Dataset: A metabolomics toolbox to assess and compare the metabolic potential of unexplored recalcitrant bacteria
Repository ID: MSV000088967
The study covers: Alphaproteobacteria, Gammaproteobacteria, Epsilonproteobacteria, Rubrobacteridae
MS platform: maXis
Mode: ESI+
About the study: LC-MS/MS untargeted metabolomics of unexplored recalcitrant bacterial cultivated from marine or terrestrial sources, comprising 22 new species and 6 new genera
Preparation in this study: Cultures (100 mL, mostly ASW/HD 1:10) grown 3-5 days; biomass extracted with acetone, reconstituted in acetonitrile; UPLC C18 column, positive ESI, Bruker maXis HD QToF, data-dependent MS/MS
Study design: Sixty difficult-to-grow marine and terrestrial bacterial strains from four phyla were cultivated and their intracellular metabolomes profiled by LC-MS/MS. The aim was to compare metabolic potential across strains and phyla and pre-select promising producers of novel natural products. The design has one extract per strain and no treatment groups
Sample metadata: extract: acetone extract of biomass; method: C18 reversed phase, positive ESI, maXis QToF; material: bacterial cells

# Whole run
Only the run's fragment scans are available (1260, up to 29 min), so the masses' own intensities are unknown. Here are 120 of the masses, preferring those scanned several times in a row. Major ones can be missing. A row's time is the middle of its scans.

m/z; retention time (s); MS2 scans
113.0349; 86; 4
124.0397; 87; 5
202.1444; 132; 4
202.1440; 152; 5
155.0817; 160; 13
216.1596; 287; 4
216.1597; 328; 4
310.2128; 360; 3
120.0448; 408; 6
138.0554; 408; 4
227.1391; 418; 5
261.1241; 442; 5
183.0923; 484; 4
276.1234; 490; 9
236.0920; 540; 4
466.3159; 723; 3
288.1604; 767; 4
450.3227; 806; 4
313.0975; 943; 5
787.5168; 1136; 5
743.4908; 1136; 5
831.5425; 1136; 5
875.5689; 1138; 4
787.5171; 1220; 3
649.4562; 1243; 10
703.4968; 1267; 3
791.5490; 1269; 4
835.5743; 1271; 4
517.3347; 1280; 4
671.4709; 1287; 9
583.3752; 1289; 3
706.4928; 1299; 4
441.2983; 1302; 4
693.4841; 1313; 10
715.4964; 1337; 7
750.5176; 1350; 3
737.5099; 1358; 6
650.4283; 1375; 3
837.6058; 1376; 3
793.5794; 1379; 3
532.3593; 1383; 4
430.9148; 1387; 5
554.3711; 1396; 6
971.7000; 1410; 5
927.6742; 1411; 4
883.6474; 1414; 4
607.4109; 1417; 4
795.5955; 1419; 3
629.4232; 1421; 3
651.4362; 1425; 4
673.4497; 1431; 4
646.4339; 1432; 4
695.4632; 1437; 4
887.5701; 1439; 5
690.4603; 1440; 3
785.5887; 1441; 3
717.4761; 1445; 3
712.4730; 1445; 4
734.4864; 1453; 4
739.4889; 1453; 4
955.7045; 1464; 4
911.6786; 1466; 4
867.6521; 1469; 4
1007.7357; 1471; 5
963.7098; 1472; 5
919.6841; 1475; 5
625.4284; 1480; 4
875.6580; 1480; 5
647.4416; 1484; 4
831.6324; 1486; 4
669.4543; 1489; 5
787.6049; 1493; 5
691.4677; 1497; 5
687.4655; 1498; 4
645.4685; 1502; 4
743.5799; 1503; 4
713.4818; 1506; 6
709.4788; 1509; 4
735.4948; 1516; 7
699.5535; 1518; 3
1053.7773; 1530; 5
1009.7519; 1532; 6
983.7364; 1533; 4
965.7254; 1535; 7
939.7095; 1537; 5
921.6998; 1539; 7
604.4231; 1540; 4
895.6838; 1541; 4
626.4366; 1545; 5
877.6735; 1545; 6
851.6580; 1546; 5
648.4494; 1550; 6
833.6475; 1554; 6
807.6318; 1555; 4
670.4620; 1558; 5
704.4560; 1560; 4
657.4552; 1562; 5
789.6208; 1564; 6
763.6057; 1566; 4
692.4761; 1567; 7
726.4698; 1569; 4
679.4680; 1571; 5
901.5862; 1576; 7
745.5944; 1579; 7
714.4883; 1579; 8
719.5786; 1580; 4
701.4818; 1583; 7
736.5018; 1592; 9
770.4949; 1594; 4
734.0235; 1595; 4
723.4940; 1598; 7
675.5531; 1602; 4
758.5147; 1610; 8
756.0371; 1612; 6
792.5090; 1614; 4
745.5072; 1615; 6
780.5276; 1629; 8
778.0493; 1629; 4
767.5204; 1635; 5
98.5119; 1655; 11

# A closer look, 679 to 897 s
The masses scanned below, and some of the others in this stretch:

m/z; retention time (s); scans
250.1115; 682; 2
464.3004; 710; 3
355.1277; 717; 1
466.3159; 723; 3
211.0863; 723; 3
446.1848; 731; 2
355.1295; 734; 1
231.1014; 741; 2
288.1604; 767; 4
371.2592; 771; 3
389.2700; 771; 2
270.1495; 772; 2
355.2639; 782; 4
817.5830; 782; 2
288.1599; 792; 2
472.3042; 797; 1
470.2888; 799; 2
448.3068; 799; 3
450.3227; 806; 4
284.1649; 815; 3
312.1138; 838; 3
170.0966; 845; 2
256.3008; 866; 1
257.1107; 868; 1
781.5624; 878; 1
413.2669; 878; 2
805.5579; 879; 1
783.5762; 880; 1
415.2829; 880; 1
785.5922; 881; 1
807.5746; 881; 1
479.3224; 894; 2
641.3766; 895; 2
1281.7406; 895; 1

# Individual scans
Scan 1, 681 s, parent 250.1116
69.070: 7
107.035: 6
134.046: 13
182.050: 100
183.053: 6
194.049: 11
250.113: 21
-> [M+H]+ of C11H15N5S; best candidate, uncertain: N-(3-methylbut-2-enyl)-2-methylsulfanyl-7H-purin-6-amine, CSc1nc(NCC=C(C)C)c2[nH]cnc2n1. Confidence 0.58.
Peaks:
69.070 C5H9+
107.035 C4H3N4+
134.046 C5H4N5+
182.050 C6H8N5S+ loss of C5H8
194.049 C7H8N5S+ loss of C4H8
250.113 precursor
Structure candidates for C11H15N5S [M+H]+, most likely first:
N-(3-methylbut-2-enyl)-2-methylsulfanyl-7H-purin-6-amine, CSc1nc(NCC=C(C)C)c2[nH]cnc2n1: 0.58
none of these: 0.42

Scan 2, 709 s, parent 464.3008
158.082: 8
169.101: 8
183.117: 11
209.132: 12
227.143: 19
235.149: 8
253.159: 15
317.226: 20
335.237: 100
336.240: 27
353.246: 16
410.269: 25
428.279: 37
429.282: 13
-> Ion C26H42NO6+, likely [M+H]+ of C26H41NO6; structure open. Confidence 0.89. Class: Steroids and steroid derivatives.
Peaks:
158.082 C7H12NO3+
169.101 C13H13+
183.117 C14H15+
209.132 C16H17+
227.143 C16H19O+
235.149 C18H19+
253.159 C18H21O+
317.226 C24H29+
335.237 C24H31O+
353.246 C24H33O2+
410.269 C26H36NO3+ loss of 3 H2O
428.279 C26H38NO4+ loss of 2 H2O
Structure candidates for C26H41NO6 [M+H]+, most likely first:
7-oxo-glycodeoxycholate, CC(CCC(=O)NCC(=O)O)C1CCC2C3C(=O)CC4CC(O)CCC4(C)C3CC(O)C12C: 0.51
none of these: 0.49

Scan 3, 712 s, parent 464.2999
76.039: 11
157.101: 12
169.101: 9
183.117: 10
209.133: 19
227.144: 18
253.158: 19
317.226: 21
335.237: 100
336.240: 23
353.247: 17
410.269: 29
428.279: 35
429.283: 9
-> Ion C26H42NO6+, likely [M+H]+ of C26H41NO6; structure open. Confidence 0.89. Class: Steroids and steroid derivatives.
Peaks:
76.039 C2H6NO2+
157.101 C12H13+
169.101 C13H13+
183.117 C14H15+
209.133 C16H17+
227.144 C16H19O+
253.158 C18H21O+
317.226 C24H29+
335.237 C24H31O+
353.247 C24H33O2+
410.269 C26H36NO3+ loss of 3 H2O
428.279 C26H38NO4+ loss of 2 H2O
Structure candidates for C26H41NO6 [M+H]+, most likely first:
7-oxo-glycodeoxycholate, CC(CCC(=O)NCC(=O)O)C1CCC2C3C(=O)CC4CC(O)CCC4(C)C3CC(O)C12C: 0.51
none of these: 0.49

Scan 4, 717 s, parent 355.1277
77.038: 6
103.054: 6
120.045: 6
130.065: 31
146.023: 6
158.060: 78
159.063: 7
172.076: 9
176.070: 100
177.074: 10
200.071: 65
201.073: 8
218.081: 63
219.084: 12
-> Low-mass fragments fit 130.065 C9H8N+, 103.054 C8H7+, 77.038 C6H5+.

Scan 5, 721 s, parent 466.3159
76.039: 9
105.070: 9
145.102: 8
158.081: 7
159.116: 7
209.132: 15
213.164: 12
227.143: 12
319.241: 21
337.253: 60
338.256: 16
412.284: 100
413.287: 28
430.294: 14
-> [M+H]+, C26H43NO6, C1CC2(C)C(CC1O)CC(O)C1C2CC(O)C2(C)C(C(C)CCC(=O)NCC(=O)O)CCC12, glycocholic acid [level 2].
Peaks:
76.039 C2H6NO2+
105.070 C8H9+
145.102 C11H13+
158.081 C7H12NO3+
159.116 C12H15+
209.132 C16H17+
213.164 C16H21+
227.143 C16H19O+
319.241 C24H31+
337.253 C24H33O+
412.284 C26H38NO3+ loss of 3 H2O
430.294 C26H40NO4+ loss of 2 H2O

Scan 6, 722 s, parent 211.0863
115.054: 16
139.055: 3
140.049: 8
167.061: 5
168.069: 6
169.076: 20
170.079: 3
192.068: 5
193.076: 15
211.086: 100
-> Tentatively 1-acetyl beta carboline, CC(=O)c1nccc2c1[nH]c1ccccc12 or a related isomer (C13H10N2O, [M+H]+). Confidence 0.58.
Peaks:
115.054 C9H7+ loss of C4H4N2O
139.055 C11H7+ loss of C2H4N2O
140.049 C10H6N+ loss of C3H5NO
167.061 C11H7N2+ loss of C2H4O
168.069 C11H8N2+•
169.076 C11H9N2+ loss of C2H2O
192.068 C13H8N2+•
193.076 C13H9N2+ loss of H2O
211.086 precursor
Structure candidates for C13H10N2O [M+H]+, most likely first:
1-acetyl beta carboline, CC(=O)c1nccc2c1[nH]c1ccccc12: 0.48
1-(1H-perimidin-2-yl)ethanone, CC(=O)C1=Nc2cccc3cccc(c23)N1: 0.06
1-(9H-pyrido[3,4-b]indol-4-yl)ethanone, CC(=O)c1cncc2[nH]c3ccccc3c12: 0.03
none of these: 0.43

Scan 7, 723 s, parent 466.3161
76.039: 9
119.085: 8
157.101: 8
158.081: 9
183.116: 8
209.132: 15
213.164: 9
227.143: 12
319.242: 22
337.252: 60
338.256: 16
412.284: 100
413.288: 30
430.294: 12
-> [M+H]+, C26H43NO6, CC(CCC(=O)NCC(=O)O)C1CCC2C3C(O)CC4CC(O)CCC4(C)C3CC(O)C12C, glycocholic acid [level 2].
Peaks:
76.039 C2H6NO2+
119.085 C9H11+
157.101 C12H13+
158.081 C7H12NO3+
183.116 C14H15+
209.132 C16H17+
213.164 C16H21+
227.143 C16H19O+
319.242 C24H31+
337.252 C24H33O+
412.284 C26H38NO3+ loss of 3 H2O
430.294 C26H40NO4+ loss of 2 H2O

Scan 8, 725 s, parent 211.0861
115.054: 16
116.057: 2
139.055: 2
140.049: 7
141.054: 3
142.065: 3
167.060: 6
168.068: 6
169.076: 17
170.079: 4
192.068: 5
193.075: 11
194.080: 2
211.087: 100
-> Ion C13H11N2O+, likely [M+H]+ of C13H10N2O; structure open. Confidence 0.89.
Peaks:
115.054 C9H7+ loss of C4H4N2O
139.055 C11H7+ loss of C2H4N2O
140.049 C10H6N+ loss of C3H5NO
142.065 C10H8N+ loss of C3H3NO
167.060 C11H7N2+ loss of C2H4O
168.068 C11H8N2+•
169.076 C11H9N2+ loss of C2H2O
192.068 C13H8N2+•
193.075 C13H9N2+ loss of H2O
211.087 precursor

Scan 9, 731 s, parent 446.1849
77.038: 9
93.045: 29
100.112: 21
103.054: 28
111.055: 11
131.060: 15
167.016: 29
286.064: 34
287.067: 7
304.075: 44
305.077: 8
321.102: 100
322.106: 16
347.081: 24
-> Ion C21H28N5O4S+, likely [M+H]+ of C21H27N5O4S; structure open. Confidence 0.99. Class: Benzene and substituted derivatives.
Peaks:
77.038 C6H5+
93.045 C5H5N2+
100.112 C6H14N+
103.054 C8H7+
111.055 C5H7N2O+
131.060 C8H7N2+
167.016 C8H7O2S+
286.064 C14H12N3O2S+
304.075 C14H14N3O3S+
321.102 C14H17N4O3S+
347.081 C15H15N4O4S+ loss of C6H13N

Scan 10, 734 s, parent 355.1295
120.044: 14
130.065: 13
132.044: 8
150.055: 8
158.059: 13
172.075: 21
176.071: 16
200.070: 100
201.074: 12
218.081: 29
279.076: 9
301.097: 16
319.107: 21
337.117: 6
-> Ion C19H19N2O5+, likely [M+H]+ of C19H18N2O5; structure open. Confidence 0.77.
Peaks:
120.044 C7H6NO+
130.065 C9H8N+
132.044 C8H6NO+
150.055 C8H8NO2+
158.059 C10H8NO+
172.075 C11H10NO+
176.071 C10H10NO2+
200.070 C12H10NO2+
218.081 C12H12NO3+
279.076 C16H11N2O3+ loss of C3H8O2
301.097 C19H13N2O2+ loss of 3 H2O
319.107 C19H15N2O3+ loss of 2 H2O
337.117 C19H17N2O4+ loss of H2O

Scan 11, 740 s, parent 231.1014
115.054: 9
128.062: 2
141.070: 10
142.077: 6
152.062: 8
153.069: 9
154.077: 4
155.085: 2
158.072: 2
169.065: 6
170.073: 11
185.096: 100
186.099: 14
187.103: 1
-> Ion C14H15O3+, likely [M+H]+ of C14H14O3; structure open. Confidence 1.00.
Peaks:
115.054 C9H7+
141.070 C11H9+ loss of C3H6O3
153.069 C12H9+ loss of C2H6O3
169.065 C12H9O+ loss of C2H6O2
170.073 C12H10O+•
185.096 C13H13O+ loss of CH2O2

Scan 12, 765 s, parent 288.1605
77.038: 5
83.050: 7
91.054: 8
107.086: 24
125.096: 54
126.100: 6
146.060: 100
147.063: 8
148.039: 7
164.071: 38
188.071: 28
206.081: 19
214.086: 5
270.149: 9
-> Ion C17H22NO3+, likely [M+H]+ of C17H21NO3; structure open. Confidence 0.90.
Peaks:
77.038 C6H5+
83.050 C5H7O+
91.054 C7H7+
107.086 C8H11+
125.096 C8H13O+
146.060 C9H8NO+
148.039 C8H6NO2+
164.071 C9H10NO2+
188.071 C11H10NO2+
206.081 C11H12NO3+ loss of C6H10
214.086 C13H12NO2+ loss of C4H10O
270.149 C17H20NO2+ loss of H2O

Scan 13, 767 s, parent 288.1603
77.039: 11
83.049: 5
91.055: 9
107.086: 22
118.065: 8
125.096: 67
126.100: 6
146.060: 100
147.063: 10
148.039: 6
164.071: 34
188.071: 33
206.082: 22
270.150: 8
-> Ion C17H22NO3+, likely [M+H]+ of C17H21NO3; structure open. Confidence 0.90.
Peaks:
77.039 C6H5+
83.049 C5H7O+
91.055 C7H7+
107.086 C8H11+
118.065 C8H8N+
125.096 C8H13O+
146.060 C9H8NO+
148.039 C8H6NO2+
164.071 C9H10NO2+
188.071 C11H10NO2+
206.082 C11H12NO3+ loss of C6H10
270.150 C17H20NO2+ loss of H2O

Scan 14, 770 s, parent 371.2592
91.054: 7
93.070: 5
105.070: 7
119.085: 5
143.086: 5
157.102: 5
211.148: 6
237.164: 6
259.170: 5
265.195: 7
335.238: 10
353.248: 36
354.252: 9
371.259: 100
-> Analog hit: 3a,4b,7a-trihydroxy-5b-cholanoic acid | CC(CCC(=O)O)C1CCC2C3C(O)CC4C(O)C(O)CCC4(C)C3CCC12C | [M+H-2H2O]+ | delta -2.0157 | -H2. That gives C24H35O3+. The formula is firmer than the structure.
Peaks:
93.070 C7H9+
105.070 C8H9+
119.085 C9H11+
143.086 C11H11+
157.102 C12H13+
211.148 C16H19+
259.170 C17H23O2+
335.238 C24H31O+ loss of 2 H2O
353.248 C24H33O2+ loss of H2O
371.259 precursor

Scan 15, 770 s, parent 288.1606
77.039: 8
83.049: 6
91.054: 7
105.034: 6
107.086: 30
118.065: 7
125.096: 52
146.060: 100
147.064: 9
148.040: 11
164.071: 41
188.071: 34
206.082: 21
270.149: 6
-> Ion C17H22NO3+, likely [M+H]+ of C17H21NO3; structure open. Confidence 0.90.
Peaks:
77.039 C6H5+
83.049 C5H7O+
91.054 C7H7+
105.034 C7H5O+
107.086 C8H11+
118.065 C8H8N+
125.096 C8H13O+
146.060 C9H8NO+
148.040 C8H6NO2+
164.071 C9H10NO2+
188.071 C11H10NO2+
206.082 C11H12NO3+ loss of C6H10
270.149 C17H20NO2+ loss of H2O

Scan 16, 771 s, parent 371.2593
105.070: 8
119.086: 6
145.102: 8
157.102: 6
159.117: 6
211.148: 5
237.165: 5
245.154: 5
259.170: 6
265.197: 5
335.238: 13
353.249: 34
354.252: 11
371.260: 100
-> Composition C24H35O3+; not identified further. Confidence 1.00. Class: Steroids and steroid derivatives.
Peaks:
105.070 C8H9+
119.086 C9H11+
145.102 C11H13+
157.102 C12H13+
159.117 C12H15+
211.148 C16H19+
237.165 C18H21+
245.154 C16H21O2+
259.170 C17H23O2+
265.197 C20H25+
335.238 C24H31O+ loss of 2 H2O
353.249 C24H33O2+ loss of H2O
371.260 precursor

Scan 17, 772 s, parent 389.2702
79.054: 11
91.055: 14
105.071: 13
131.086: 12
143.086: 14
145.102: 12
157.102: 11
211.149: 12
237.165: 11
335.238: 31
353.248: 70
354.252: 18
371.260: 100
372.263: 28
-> Composition C24H37O4+; not identified further. Confidence 1.00.
Peaks:
79.054 C6H7+
91.055 C7H7+
105.071 C8H9+
131.086 C10H11+
143.086 C11H11+
145.102 C11H13+
157.102 C12H13+
211.149 C16H19+
335.238 C24H31O+ loss of 3 H2O
353.248 C24H33O2+ loss of 2 H2O
371.260 C24H35O3+ loss of H2O

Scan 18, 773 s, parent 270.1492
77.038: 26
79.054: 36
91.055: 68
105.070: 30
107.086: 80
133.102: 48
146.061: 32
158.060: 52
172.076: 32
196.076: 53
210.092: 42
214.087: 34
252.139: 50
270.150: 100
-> Composition C17H20NO2+; not identified further. Confidence 0.99.
Peaks:
77.038 C6H5+
79.054 C6H7+
91.055 C7H7+
105.070 C8H9+
107.086 C8H11+
133.102 C10H13+
146.061 C9H8NO+
158.060 C10H8NO+
172.076 C11H10NO+ loss of C6H10O
196.076 C13H10NO+ loss of C4H10O
210.092 C14H12NO+ loss of C3H8O
214.087 C13H12NO2+ loss of C4H8
252.139 C17H18NO+ loss of H2O
270.150 precursor

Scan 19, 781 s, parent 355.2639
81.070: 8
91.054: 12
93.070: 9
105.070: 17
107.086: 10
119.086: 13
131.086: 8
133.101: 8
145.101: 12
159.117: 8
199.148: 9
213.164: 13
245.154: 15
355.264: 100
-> Composition C24H35O2+; not identified further. Possibly formed in the source. Confidence 1.00.
Peaks:
81.070 C6H9+
91.054 C7H7+
93.070 C7H9+
105.070 C8H9+
107.086 C8H11+
119.086 C9H11+
131.086 C10H11+
133.101 C10H13+
145.101 C11H13+
159.117 C12H15+
199.148 C15H19+
213.164 C16H21+
245.154 C16H21O2+
355.264 precursor

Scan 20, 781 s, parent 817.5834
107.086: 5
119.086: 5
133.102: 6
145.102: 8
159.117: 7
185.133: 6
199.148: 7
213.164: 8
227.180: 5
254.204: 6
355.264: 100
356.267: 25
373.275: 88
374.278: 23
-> Composition C48H81O10+; not identified further. Confidence 1.00. Class: Steroids and steroid derivatives.
Peaks:
107.086 C8H11+
119.086 C9H11+
133.102 C10H13+
145.102 C11H13+
159.117 C12H15+
185.133 C14H17+
199.148 C15H19+
213.164 C16H21+
227.180 C17H23+
355.264 C24H35O2+
373.275 C24H37O3+

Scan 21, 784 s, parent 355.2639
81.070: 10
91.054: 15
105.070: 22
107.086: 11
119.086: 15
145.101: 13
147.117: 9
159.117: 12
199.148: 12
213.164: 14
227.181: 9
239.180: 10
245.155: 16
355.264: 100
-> Composition C24H35O2+; not identified further. Confidence 1.00. Class: Steroids and steroid derivatives. Possibly formed in the source.
Peaks:
81.070 C6H9+
91.054 C7H7+
105.070 C8H9+
107.086 C8H11+
119.086 C9H11+
145.101 C11H13+
147.117 C11H15+
159.117 C12H15+
199.148 C15H19+
213.164 C16H21+
227.181 C17H23+
239.180 C18H23+
245.155 C16H21O2+
355.264 precursor

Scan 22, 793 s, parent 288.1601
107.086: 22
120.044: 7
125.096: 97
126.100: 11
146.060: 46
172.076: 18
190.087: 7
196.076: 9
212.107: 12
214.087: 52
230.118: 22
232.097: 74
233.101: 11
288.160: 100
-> Ion C17H22NO3+, likely [M+H]+ of C17H21NO3; structure open. Confidence 0.81.
Peaks:
107.086 C8H11+
120.044 C7H6NO+
125.096 C8H13O+
146.060 C9H8NO+
172.076 C11H10NO+
190.087 C11H12NO2+ loss of C6H10O
212.107 C14H14NO+ loss of C3H8O2
214.087 C13H12NO2+ loss of C4H10O
230.118 C14H16NO2+ loss of C3H6O
232.097 C13H14NO3+ loss of C4H8
288.160 precursor

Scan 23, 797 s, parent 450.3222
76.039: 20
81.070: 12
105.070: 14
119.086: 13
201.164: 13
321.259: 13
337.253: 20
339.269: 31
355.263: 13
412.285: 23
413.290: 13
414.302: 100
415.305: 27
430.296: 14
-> Formula C26H43NO5, ion [M+H]+. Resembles Glycoursodeoxycholic acid (CC(CCC(=O)NCC(=O)O)C1CCC2C3C(O)CC4CC(O)CCC4(C)C3CCC12C) but not peak for peak; possibly an isomer. Ambiguous: glycodeoxycholic acid (CC(CCC(=O)NCC(=O)O)C1CCC2C3CCC4CC(O)CCC4(C)C3CC(O)C12C) fits too. Class: Steroids and steroid derivatives.
Peaks:
76.039 C2H6NO2+
81.070 C6H9+
105.070 C8H9+
119.086 C9H11+
201.164 C15H21+
321.259 C24H33+
339.269 C24H35O+
414.302 C26H40NO3+ loss of 2 H2O

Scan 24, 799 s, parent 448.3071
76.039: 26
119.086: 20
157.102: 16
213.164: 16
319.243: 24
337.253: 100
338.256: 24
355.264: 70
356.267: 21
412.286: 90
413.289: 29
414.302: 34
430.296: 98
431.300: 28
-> Composition C26H42NO5+; not identified further. Confidence 1.00. Class: Steroids and steroid derivatives.
Peaks:
76.039 C2H6NO2+
119.086 C9H11+
157.102 C12H13+
213.164 C16H21+
319.243 C24H31+
337.253 C24H33O+
355.264 C24H35O2+ loss of C2H7NO3
412.286 C26H38NO3+ loss of 2 H2O
430.296 C26H40NO4+ loss of H2O

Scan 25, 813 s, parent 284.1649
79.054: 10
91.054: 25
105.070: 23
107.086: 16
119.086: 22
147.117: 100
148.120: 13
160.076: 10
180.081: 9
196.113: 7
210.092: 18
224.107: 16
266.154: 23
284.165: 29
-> Ion C18H22NO2+, likely [M+H]+ of C18H21NO2; structure open. Confidence 0.77.
Peaks:
79.054 C6H7+
91.054 C7H7+
105.070 C8H9+
107.086 C8H11+
119.086 C9H11+
147.117 C11H15+
160.076 C10H10NO+
180.081 C13H10N+
196.113 C14H14N+ loss of C4H8O2
210.092 C14H12NO+ loss of C4H10O
224.107 C15H14NO+ loss of C3H8O
266.154 C18H20NO+ loss of H2O
284.165 precursor

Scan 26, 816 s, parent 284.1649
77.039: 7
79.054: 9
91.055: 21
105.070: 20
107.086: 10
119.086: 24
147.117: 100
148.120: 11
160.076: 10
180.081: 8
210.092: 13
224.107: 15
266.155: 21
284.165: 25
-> Ion C18H22NO2+, likely [M+H]+ of C18H21NO2; structure open. Confidence 0.77.
Peaks:
77.039 C6H5+
79.054 C6H7+
91.055 C7H7+
105.070 C8H9+
107.086 C8H11+
119.086 C9H11+
147.117 C11H15+
160.076 C10H10NO+
180.081 C13H10N+
210.092 C14H12NO+ loss of C4H10O
224.107 C15H14NO+ loss of C3H8O
266.155 C18H20NO+ loss of H2O
284.165 precursor

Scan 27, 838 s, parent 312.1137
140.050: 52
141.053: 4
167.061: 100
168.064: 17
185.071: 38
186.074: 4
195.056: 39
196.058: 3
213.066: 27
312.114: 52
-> Ion C20H14N3O+, likely [M+H]+ of C20H13N3O; structure open. Confidence 0.98.
Peaks:
140.050 C10H6N+
167.061 C11H7N2+
185.071 C11H9N2O+
195.056 C12H7N2O+
312.114 precursor
Structure candidates for C20H13N3O [M+H]+, most likely first:
(1H-Indol-3-yl)(9H-pyrido[3,4-b]indol-1-yl)methanone, O=C(c1c[nH]c2ccccc12)c1nccc2c1[nH]c1ccccc12: 0.50
Marinoquinoline F, O=C(c1c[nH]c2ccccc12)c1nc2ccccc2c2cc[nH]c12: 0.12
none of these: 0.38

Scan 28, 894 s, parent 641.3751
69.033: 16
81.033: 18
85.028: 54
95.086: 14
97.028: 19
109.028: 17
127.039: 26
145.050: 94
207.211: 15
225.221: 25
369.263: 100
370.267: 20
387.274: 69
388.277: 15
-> Ion C30H57O14+, likely [M+H]+ of C30H56O14; structure open. Confidence 0.81.
Peaks:
69.033 C4H5O+
81.033 C5H5O+
85.028 C4H5O2+
95.086 C7H11+
97.028 C5H5O2+
109.028 C6H5O2+
127.039 C6H7O3+
145.050 C6H9O4+
207.211 C15H27+
225.221 C15H29O+
369.263 C21H37O5+
387.274 C21H39O6+

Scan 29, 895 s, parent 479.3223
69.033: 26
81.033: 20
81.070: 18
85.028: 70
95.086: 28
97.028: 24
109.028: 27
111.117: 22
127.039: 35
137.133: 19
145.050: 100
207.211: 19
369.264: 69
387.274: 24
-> Ion C24H47O9+, likely [M+H]+ of C24H46O9; structure open. Confidence 0.78.
Peaks:
69.033 C4H5O+
81.033 C5H5O+
81.070 C6H9+
85.028 C4H5O2+
95.086 C7H11+
97.028 C5H5O2+
109.028 C6H5O2+
111.117 C8H15+
127.039 C6H7O3+
137.133 C10H17+
145.050 C6H9O4+
207.211 C15H27+
369.264 C21H37O5+
387.274 C21H39O6+ loss of C3H8O3

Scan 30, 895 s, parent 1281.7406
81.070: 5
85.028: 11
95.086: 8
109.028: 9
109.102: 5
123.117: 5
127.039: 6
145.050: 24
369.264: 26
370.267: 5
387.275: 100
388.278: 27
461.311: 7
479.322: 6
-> Appears at about the same time as scan 28, and together they fit one molecule, C30H56O14, as [M+H]+ there and [2M+H]+ here. The ion is then C60H113O28+.
Peaks:
81.070 C6H9+
85.028 C4H5O2+
95.086 C7H11+
109.028 C6H5O2+
109.102 C8H13+
123.117 C9H15+
127.039 C6H7O3+
145.050 C6H9O4+
369.264 C21H37O5+
387.275 C21H39O6+
461.311 C24H45O8+
479.322 C24H47O9+

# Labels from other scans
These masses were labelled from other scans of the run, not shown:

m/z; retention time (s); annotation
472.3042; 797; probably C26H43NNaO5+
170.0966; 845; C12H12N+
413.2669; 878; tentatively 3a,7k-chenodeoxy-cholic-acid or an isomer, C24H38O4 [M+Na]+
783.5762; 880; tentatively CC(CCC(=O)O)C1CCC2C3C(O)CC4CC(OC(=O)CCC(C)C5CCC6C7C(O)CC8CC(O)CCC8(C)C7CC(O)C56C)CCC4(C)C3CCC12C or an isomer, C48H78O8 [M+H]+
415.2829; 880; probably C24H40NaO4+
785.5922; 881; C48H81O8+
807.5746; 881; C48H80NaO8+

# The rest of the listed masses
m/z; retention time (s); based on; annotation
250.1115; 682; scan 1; tentatively N-(3-methylbut-2-enyl)-2-methylsulfanyl-7H-purin-6-amine, C11H15N5S [M+H]+
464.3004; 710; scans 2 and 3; probably C26H41NO6 [M+H]+
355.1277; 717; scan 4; unknown
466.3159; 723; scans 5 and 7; putatively glycocholic acid, C26H43NO6 [M+H]+
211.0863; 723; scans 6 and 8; tentatively 1-acetyl beta carboline or an isomer, C13H10N2O [M+H]+
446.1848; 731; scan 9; probably C21H27N5O4S [M+H]+
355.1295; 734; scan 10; probably C19H18N2O5 [M+H]+
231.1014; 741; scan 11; probably C14H14O3 [M+H]+
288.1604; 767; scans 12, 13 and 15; probably C17H21NO3 [M+H]+
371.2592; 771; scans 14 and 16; C24H35O3+
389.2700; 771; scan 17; C24H37O4+
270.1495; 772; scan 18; C17H20NO2+
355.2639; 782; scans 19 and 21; C24H35O2+
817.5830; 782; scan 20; C48H81O10+
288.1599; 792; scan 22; probably C17H21NO3 [M+H]+
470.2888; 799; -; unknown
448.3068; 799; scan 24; C26H42NO5+
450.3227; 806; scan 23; tentatively Glycoursodeoxycholic acid or an isomer, C26H43NO5 [M+H]+
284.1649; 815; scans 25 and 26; probably C18H21NO2 [M+H]+
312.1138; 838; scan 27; probably C20H13N3O [M+H]+
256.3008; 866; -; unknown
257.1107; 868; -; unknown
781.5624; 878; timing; probably [2M+H]+ of the molecule that gives 413.2669 (tentatively 3a,7k-chenodeoxy-cholic-acid or an isomer)
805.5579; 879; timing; probably [M+Na]+ of the molecule that gives 783.5762 (C48H78O8)
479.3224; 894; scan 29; probably C24H46O9 [M+H]+
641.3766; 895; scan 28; probably C30H56O14 [M+H]+
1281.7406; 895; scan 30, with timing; probably [2M+H]+ of the molecule that gives 641.3766 (C30H56O14)

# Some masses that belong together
- At 878 s, 2 masses probably come from one molecule, tentatively 3a,7k-chenodeoxy-cholic-acid or an isomer (C24H38O4): 413.2669 [M+Na]+ and 781.5624 [2M+H]+.
- At 880 s, 2 masses probably come from one molecule, tentatively CC(CCC(=O)O)C1CCC2C3C(O)CC4CC(OC(=O)CCC(C)C5CCC6C7C(O)CC8CC(O)CCC8(C)C7CC(O)C56C)CCC4(C)C3CCC12C or an isomer (C48H78O8): 783.5762 [M+H]+ and 805.5579 [M+Na]+.
- At 895 s, 2 masses probably come from one molecule, C30H56O14: 641.3766 [M+H]+ and 1281.7406 [2M+H]+.